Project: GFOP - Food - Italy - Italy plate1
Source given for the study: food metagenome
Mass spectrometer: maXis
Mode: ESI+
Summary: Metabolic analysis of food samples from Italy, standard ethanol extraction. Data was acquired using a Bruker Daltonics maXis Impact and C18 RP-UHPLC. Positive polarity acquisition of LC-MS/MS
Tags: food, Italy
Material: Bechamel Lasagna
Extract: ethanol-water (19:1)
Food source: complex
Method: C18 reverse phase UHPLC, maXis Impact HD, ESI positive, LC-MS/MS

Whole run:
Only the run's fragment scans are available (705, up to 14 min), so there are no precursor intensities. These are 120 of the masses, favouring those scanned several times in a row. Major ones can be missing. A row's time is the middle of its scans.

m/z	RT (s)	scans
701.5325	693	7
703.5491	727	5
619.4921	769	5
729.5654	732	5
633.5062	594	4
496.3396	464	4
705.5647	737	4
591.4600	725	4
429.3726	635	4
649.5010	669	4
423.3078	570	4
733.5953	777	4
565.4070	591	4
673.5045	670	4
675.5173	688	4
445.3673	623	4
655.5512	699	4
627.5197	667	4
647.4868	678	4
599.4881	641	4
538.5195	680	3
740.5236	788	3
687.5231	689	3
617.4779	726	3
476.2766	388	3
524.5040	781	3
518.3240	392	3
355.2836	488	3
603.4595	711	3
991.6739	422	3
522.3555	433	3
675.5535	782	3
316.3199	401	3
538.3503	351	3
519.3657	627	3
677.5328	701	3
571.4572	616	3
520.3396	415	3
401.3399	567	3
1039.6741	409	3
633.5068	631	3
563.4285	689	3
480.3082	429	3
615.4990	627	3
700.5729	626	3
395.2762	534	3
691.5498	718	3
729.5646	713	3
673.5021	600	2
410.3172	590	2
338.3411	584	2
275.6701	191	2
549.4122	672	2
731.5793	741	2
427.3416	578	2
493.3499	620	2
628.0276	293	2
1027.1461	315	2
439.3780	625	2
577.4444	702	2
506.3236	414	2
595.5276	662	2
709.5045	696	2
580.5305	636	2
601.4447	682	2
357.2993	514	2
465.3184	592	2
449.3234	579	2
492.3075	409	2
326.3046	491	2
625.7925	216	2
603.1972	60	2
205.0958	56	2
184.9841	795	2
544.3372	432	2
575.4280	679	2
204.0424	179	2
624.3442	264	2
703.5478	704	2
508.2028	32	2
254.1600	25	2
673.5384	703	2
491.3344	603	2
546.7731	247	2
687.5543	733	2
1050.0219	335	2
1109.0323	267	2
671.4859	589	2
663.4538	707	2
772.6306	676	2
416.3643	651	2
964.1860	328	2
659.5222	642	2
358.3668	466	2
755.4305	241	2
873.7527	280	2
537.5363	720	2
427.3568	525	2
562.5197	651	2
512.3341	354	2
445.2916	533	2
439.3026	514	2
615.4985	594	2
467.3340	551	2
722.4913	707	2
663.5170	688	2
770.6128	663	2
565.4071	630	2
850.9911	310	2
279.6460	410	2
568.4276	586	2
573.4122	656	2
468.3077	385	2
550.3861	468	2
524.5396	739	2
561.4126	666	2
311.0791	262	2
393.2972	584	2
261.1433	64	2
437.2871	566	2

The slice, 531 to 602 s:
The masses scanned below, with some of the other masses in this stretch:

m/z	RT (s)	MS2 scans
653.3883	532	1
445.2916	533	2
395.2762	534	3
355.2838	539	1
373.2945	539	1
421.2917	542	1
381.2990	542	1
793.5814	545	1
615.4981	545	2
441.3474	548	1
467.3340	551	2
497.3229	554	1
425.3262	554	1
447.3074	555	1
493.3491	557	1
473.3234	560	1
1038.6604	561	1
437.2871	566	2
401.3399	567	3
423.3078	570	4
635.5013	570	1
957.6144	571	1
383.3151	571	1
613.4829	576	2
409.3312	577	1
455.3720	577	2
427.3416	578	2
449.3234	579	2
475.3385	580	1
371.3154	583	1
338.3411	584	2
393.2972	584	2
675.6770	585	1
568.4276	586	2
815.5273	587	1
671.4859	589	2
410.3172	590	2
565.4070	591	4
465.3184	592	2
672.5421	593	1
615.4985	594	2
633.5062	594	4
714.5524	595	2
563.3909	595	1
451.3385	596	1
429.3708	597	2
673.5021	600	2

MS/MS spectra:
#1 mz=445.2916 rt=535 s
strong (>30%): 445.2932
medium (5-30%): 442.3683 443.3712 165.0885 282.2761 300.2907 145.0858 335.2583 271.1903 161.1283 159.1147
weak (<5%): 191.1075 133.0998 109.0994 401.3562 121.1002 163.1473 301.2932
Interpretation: Small ions: 163.1473 C12H19+, 133.0998 C10H13+, 121.1002 C9H13+. No confident formula. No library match.

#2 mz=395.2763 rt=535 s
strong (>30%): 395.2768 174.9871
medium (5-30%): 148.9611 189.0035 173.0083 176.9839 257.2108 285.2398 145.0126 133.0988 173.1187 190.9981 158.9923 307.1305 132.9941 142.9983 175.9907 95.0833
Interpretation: Composition C21H40NaO5+; not identified further. This ion alone may not settle the call.

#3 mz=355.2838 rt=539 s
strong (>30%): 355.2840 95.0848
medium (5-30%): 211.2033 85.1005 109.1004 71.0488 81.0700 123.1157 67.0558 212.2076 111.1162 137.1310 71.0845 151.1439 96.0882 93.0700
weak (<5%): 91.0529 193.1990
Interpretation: Best ion formula, uncertain: C21H39O4+. (p = 0.89).
Annotated peaks:
  71.0488: C4H7O+
  71.0845: C5H11+
  81.0700: C6H9+
  85.1005: C6H13+
  91.0529: C7H7+
  93.0700: C7H9+
  95.0848: C7H11+
  109.1004: C8H13+
  111.1162: C8H15+
  123.1157: C9H15+
  137.1310: C10H17+
  211.2033: C14H27O+
  355.2840: C21H39O4+ precursor

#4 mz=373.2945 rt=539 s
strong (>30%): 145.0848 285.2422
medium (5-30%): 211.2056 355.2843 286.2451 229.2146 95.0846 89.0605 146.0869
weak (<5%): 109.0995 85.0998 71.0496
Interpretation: Best ion formula, uncertain: C21H41O5+.
Annotated peaks:
  71.0496: C4H7O+
  85.0998: C6H13+
  95.0846: C7H11+
  109.0995: C8H13+
  145.0848: C7H13O3+
  211.2056: C14H27O+
  229.2146: C14H29O2+
  285.2422: C17H33O3+
  355.2843: C21H39O4+

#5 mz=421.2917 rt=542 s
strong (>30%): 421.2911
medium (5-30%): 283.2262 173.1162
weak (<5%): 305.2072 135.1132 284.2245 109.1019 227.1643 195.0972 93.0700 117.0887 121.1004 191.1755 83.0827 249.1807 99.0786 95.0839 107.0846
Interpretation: Small ions: 121.1004 C9H13+, 107.0846 C8H11+, 93.0700 C7H9+. No confident formula. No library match.

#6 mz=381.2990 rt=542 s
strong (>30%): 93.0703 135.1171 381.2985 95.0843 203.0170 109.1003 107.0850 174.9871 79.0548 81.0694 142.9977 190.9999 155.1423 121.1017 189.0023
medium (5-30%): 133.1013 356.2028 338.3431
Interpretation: Best ion formula, uncertain: C23H41O4+.

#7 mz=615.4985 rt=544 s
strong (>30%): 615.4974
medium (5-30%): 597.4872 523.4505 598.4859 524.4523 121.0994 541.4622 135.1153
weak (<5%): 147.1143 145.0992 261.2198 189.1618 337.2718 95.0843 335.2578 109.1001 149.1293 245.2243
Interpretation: Best ion formula, uncertain: C39H67O5+.
Annotated peaks:
  95.0843: C7H11+
  109.1001: C8H13+
  121.0994: C9H13+
  135.1153: C10H15+
  145.0992: C11H13+
  189.1618: C14H21+
  245.2243: C18H29+
  261.2198: C18H29O+
  335.2578: C21H35O3+
  337.2718: C21H37O3+
  523.4505: C36H59O2+
  597.4872: C39H65O4+
  615.4974: C39H67O5+ precursor

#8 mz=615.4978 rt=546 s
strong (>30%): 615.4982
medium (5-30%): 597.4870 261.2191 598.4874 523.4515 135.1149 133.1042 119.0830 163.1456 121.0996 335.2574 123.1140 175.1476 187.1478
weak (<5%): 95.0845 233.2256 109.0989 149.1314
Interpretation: Best ion formula, uncertain: C39H67O5+.
Annotated peaks:
  95.0845: C7H11+
  121.0996: C9H13+
  135.1149: C10H15+
  149.1314: C11H17+
  163.1456: C12H19+
  175.1476: C13H19+
  187.1478: C14H19+
  233.2256: C17H29+
  261.2191: C18H29O+
  335.2574: C21H35O3+
  597.4870: C39H65O4+
  615.4982: C39H67O5+ precursor

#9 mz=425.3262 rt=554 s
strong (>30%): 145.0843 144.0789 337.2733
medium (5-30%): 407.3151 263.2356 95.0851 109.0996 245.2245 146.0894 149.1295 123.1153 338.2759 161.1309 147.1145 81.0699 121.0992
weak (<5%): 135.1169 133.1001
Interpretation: Likely formula C25H44O5 ([M+H]+, ion C25H45O5+). (p = 0.79).
Annotated peaks:
  81.0699: C6H9+
  95.0851: C7H11+
  109.0996: C8H13+
  121.0992: C9H13+
  123.1153: C9H15+
  133.1001: C10H13+
  135.1169: C10H15+
  145.0843: C7H13O3+
  147.1145: C11H15+
  161.1309: C12H17+
  245.2245: C18H29+
  263.2356: C18H31O+
  337.2733: C21H37O3+
  407.3151: C25H43O4+

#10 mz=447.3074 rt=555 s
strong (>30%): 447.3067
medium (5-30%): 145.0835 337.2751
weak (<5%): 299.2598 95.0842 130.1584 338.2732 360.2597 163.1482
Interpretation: Comes out with scan 9, and the two masses fit one molecule, C25H44O5, as [M+H]+ there and [M+Na]+ here. The ion is then C25H44NaO5+.
Annotated peaks:
  95.0842: C7H11+
  145.0835: C7H13O3+
  447.3067: C25H44NaO5+ precursor

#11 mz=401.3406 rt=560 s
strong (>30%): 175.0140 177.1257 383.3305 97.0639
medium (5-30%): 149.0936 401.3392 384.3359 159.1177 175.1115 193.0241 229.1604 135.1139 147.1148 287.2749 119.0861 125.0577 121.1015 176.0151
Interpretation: Composition C27H45O2+; not identified further. (p = 1.00).
Structure candidates for C27H44O2 [M+H]+, most likely first:
  alfacalcidol, C=C1C(=CC=C2CCCC3(C)C2CCC3C(C)CCCC(C)C)CC(O)CC1O: 22%
  7-alpha-hydroxy-4-cholesten-3-one, CC(C)CCCC(C)C1CCC2C3C(O)CC4=CC(=O)CCC4(C)C3CCC12C: 5%
  7alpha-Hydroxy-4-cholesten-3-one, CC(C)CCCC(C)C1CCC2C3C(O)C=C4CC(=O)CCC4(C)C3CCC12C: 4%
  other: 69%
Annotated peaks:
  97.0639: C6H9O+
  121.1015: C9H13+
  125.0577: C7H9O2+
  147.1148: C11H15+
  149.0936: C10H13O+
  175.1115: C12H15O+
  177.1257: C12H17O+
  383.3305: C27H43O+
  401.3392: C27H45O2+ precursor

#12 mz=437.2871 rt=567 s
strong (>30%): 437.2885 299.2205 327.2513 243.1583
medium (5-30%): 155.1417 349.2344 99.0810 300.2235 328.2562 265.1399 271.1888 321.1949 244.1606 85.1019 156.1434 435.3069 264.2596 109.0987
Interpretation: Small ions: 99.0810 C6H11O+. No confident formula. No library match.

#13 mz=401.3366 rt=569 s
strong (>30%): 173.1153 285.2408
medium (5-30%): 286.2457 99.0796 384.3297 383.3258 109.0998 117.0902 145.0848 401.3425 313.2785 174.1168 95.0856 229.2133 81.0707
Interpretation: Best ion formula, uncertain: C22H45N2O4+. This spectrum alone may not be enough to confirm it. (p = 0.56).
Annotated peaks:
  95.0856: C7H11+
  99.0796: C6H11O+
  109.0998: C8H13+
  117.0902: C6H13O2+
  145.0848: C7H13O3+
  173.1153: C9H17O3+
  229.2133: C14H29O2+
  285.2408: C17H33O3+
  383.3258: C22H43N2O3+

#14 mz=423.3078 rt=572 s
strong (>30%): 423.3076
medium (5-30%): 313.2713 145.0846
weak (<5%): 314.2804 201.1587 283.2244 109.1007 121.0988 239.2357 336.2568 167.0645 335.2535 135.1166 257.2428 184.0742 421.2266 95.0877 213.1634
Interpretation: Small ions: 135.1166 C10H15+, 109.1007 C8H13+. Ranked ion formulas (unconfirmed): C23H44NaO5+, score 0.10. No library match.

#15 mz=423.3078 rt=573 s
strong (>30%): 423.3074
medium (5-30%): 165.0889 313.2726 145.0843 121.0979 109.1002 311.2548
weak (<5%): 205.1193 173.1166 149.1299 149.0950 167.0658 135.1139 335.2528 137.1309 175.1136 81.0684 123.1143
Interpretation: Best ion formula, uncertain: C23H44NaO5+.
Annotated peaks:
  81.0684: C6H9+
  109.1002: C8H13+
  137.1309: C10H17+
  145.0843: C7H13O3+
  149.0950: C10H13O+
  165.0889: C10H13O2+
  167.0658: C7H12NaO3+
  173.1166: C9H17O3+
  313.2726: C19H37O3+
  423.3074: C23H44NaO5+ precursor

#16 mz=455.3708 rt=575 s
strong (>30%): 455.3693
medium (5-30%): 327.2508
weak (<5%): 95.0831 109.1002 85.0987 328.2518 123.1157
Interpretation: Small ions: 123.1157 C9H15+, 109.1002 C8H13+. No confident formula. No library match.

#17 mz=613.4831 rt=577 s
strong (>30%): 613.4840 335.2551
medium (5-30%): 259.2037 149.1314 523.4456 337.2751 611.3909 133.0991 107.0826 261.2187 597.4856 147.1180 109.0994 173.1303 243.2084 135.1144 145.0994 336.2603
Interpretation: Small ions: 149.1314 C11H17+. No confident formula. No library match.

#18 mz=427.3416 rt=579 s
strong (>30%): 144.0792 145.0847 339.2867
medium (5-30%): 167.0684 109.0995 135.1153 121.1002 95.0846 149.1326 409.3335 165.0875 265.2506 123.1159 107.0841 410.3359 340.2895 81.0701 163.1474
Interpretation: Best ion formula, uncertain: C25H47O5+. (p = 0.56).
Annotated peaks:
  81.0701: C6H9+
  95.0846: C7H11+
  107.0841: C8H11+
  109.0995: C8H13+
  121.1002: C9H13+
  123.1159: C9H15+
  135.1153: C10H15+
  145.0847: C7H13O3+
  149.1326: C11H17+
  163.1474: C12H19+
  167.0684: C9H11O3+
  265.2506: C18H33O+
  339.2867: C21H39O3+

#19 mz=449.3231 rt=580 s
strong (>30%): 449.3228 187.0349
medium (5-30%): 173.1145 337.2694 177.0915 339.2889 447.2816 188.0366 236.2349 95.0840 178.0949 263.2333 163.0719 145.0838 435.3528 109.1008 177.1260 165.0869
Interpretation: Best ion formula, uncertain: C25H46NaO5+.
Annotated peaks:
  95.0840: C7H11+
  109.1008: C8H13+
  145.0838: C7H13O3+
  163.0719: C8H12NaO2+
  165.0869: C8H14NaO2+
  173.1145: C9H17O3+
  177.1260: C12H17O+
  339.2889: C21H39O3+
  449.3228: C25H46NaO5+ precursor

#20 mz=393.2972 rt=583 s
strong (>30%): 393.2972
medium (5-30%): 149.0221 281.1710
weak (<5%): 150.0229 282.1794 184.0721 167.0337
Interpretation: Likely formula C22H42O4 ([M+Na]+, ion C22H42NaO4+).

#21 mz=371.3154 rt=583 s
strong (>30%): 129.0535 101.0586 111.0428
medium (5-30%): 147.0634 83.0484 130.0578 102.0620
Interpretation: Comes out with scan 20, and the two masses fit one molecule, C22H42O4, as [M+Na]+ there and [M+H]+ here. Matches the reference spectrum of Di(2-ethylhexyl) adipate. Formula C22H42O4, ion [M+H]+, structure CCCCC(CC)COC(=O)CCCCC(=O)OCC(CC)CCCC. No standard was run, so an isomer is possible.
Annotated peaks:
  83.0484: C5H7O+
  101.0586: C5H9O2+
  111.0428: C6H7O2+
  129.0535: C6H9O3+
  147.0634: C6H11O4+

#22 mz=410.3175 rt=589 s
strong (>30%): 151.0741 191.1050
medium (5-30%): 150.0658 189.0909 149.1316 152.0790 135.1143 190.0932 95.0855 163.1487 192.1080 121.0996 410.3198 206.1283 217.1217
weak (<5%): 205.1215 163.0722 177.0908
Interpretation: Small ions: 149.1316 C11H17+, 95.0855 C7H11+. No confident formula. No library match.

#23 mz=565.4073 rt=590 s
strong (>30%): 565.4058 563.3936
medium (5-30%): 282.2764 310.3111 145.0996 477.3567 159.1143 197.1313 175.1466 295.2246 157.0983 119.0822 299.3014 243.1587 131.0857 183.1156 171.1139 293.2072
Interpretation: Small ions: 145.0996 C11H13+, 131.0857 C10H11+. No confident formula. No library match.

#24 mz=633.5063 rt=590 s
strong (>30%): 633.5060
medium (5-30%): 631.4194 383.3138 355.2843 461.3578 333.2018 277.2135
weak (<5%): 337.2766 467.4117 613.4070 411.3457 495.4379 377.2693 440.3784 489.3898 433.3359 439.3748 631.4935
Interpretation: Best ion formula, uncertain: C37H70NaO6+. This scan alone may not settle the call.

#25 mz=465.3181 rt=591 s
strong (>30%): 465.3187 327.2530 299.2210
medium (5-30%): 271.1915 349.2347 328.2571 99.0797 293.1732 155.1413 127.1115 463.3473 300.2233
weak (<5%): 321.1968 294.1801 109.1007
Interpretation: Best ion formula, uncertain: C25H46NaO6+.
Annotated peaks:
  99.0797: C6H11O+
  109.1007: C8H13+
  127.1115: C8H15O+
  155.1413: C10H19O+
  299.2210: C17H31O4+
  327.2530: C19H35O4+
  349.2347: C19H34NaO4+
  465.3187: C25H46NaO6+ precursor

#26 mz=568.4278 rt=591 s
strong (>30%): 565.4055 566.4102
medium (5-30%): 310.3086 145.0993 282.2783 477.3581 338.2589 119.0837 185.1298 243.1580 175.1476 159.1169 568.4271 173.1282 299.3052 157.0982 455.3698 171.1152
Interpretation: Small ions: 171.1152 C13H15+. No confident formula. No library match.

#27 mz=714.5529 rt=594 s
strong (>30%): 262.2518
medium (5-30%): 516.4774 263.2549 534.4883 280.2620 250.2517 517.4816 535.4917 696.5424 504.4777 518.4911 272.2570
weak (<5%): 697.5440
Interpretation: Tentatively the lipid HexCer 34:2;O3 (C40H75NO9, [M+H]+). (p = 0.53).
Annotated peaks:
  250.2517: C17H32N+
  262.2518: C18H32N+
  272.2570: C16H34NO2+
  280.2620: C18H34NO+
  516.4774: C34H62NO2+
  518.4911: C34H64NO2+

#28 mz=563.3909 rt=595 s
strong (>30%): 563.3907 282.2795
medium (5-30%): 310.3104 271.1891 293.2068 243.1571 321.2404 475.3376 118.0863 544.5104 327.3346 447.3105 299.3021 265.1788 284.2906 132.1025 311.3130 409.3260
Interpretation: Small ions: 118.0863 C5H12NO2+. No confident formula. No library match.

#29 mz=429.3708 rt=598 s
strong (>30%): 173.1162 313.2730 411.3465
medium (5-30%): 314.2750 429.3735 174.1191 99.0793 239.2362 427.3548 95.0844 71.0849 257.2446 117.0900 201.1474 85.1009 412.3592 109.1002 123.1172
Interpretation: Composition C29H49O2+; not identified further. This scan alone may not settle the call. Some main peaks are unassigned, so the spectrum may be mixed.

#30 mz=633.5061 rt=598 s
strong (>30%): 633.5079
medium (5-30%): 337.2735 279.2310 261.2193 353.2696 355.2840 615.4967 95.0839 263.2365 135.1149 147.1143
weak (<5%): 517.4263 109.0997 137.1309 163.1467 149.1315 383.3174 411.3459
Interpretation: Likely formula C39H68O6 ([M+H]+, ion C39H69O6+). (p = 0.83).
Annotated peaks:
  95.0839: C7H11+
  109.0997: C8H13+
  135.1149: C10H15+
  137.1309: C10H17+
  149.1315: C11H17+
  163.1467: C12H19+
  261.2193: C18H29O+
  263.2365: C18H31O+
  279.2310: C18H31O2+
  337.2735: C21H37O3+
  355.2840: C21H39O4+
  411.3459: C25H47O4+
  615.4967: C39H67O5+
  633.5079: C39H69O6+ precursor

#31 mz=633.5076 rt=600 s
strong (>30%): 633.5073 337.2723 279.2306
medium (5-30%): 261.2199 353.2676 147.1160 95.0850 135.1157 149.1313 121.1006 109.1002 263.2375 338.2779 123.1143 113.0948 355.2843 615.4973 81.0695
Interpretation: Likely formula C39H68O6 ([M+H]+, ion C39H69O6+). (p = 0.86).
Annotated peaks:
  81.0695: C6H9+
  95.0850: C7H11+
  109.1002: C8H13+
  113.0948: C7H13O+
  121.1006: C9H13+
  135.1157: C10H15+
  147.1160: C11H15+
  149.1313: C11H17+
  261.2199: C18H29O+
  279.2306: C18H31O2+
  337.2723: C21H37O3+
  353.2676: C21H37O4+
  355.2843: C21H39O4+
  615.4973: C39H67O5+
  633.5073: C39H69O6+ precursor

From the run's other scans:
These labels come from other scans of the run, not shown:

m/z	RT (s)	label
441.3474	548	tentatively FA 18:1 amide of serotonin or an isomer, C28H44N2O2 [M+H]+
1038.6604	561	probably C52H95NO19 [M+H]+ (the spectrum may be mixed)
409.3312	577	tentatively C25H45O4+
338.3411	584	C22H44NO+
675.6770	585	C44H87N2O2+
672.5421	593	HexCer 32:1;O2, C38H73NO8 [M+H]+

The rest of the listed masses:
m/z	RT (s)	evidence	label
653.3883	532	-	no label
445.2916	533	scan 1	no label
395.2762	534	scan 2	probably C21H40NaO5+
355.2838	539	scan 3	tentatively C21H39O4+
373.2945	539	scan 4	tentatively C21H41O5+
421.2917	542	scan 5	no label
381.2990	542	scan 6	tentatively C23H41O4+
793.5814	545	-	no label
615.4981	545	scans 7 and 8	tentatively C39H67O5+
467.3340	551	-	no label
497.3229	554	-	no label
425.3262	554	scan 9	probably C25H44O5 [M+H]+
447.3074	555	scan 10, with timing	probably [M+Na]+ of the molecule that gives 425.3262 (C25H44O5)
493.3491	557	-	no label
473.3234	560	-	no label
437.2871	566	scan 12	no label
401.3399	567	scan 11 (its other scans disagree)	C27H45O2+
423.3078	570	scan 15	tentatively C23H44NaO5+
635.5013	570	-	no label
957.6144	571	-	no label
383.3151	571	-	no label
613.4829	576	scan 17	no label
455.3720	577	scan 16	no label
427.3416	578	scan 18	tentatively C25H47O5+
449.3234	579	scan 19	tentatively C25H46NaO5+
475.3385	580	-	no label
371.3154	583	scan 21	putatively Di(2-ethylhexyl) adipate, C22H42O4 [M+H]+, usually a lab contaminant
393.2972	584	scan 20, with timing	probably [M+Na]+ of the molecule that gives 371.3154 (putatively Di(2-ethylhexyl) adipate), usually a lab contaminant
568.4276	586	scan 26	no label
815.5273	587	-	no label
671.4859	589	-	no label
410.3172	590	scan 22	no label
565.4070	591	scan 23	no label
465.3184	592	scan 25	tentatively C25H46NaO6+
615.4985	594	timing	probably [M+H-H2O]+ of the molecule that gives 633.5062 (C39H68O6)
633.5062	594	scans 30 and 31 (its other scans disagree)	probably C39H68O6 [M+H]+
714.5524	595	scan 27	tentatively HexCer 34:2;O3, C40H75NO9 [M+H]+
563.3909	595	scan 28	no label
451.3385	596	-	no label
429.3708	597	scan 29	probably C29H49O2+ (the spectrum may be mixed)
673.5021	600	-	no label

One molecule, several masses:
- At 554 s, 2 masses probably come from one molecule, C25H44O5: 425.3262 [M+H]+ and 447.3074 [M+Na]+.
- At 583 s, 2 masses probably come from one molecule, putatively Di(2-ethylhexyl) adipate (C22H42O4), usually a lab contaminant: 371.3154 [M+H]+ and 393.2972 [M+Na]+.
- At 594 s, 2 masses probably come from one molecule, C39H68O6: 633.5062 [M+H]+ and 615.4985 [M+H-H2O]+.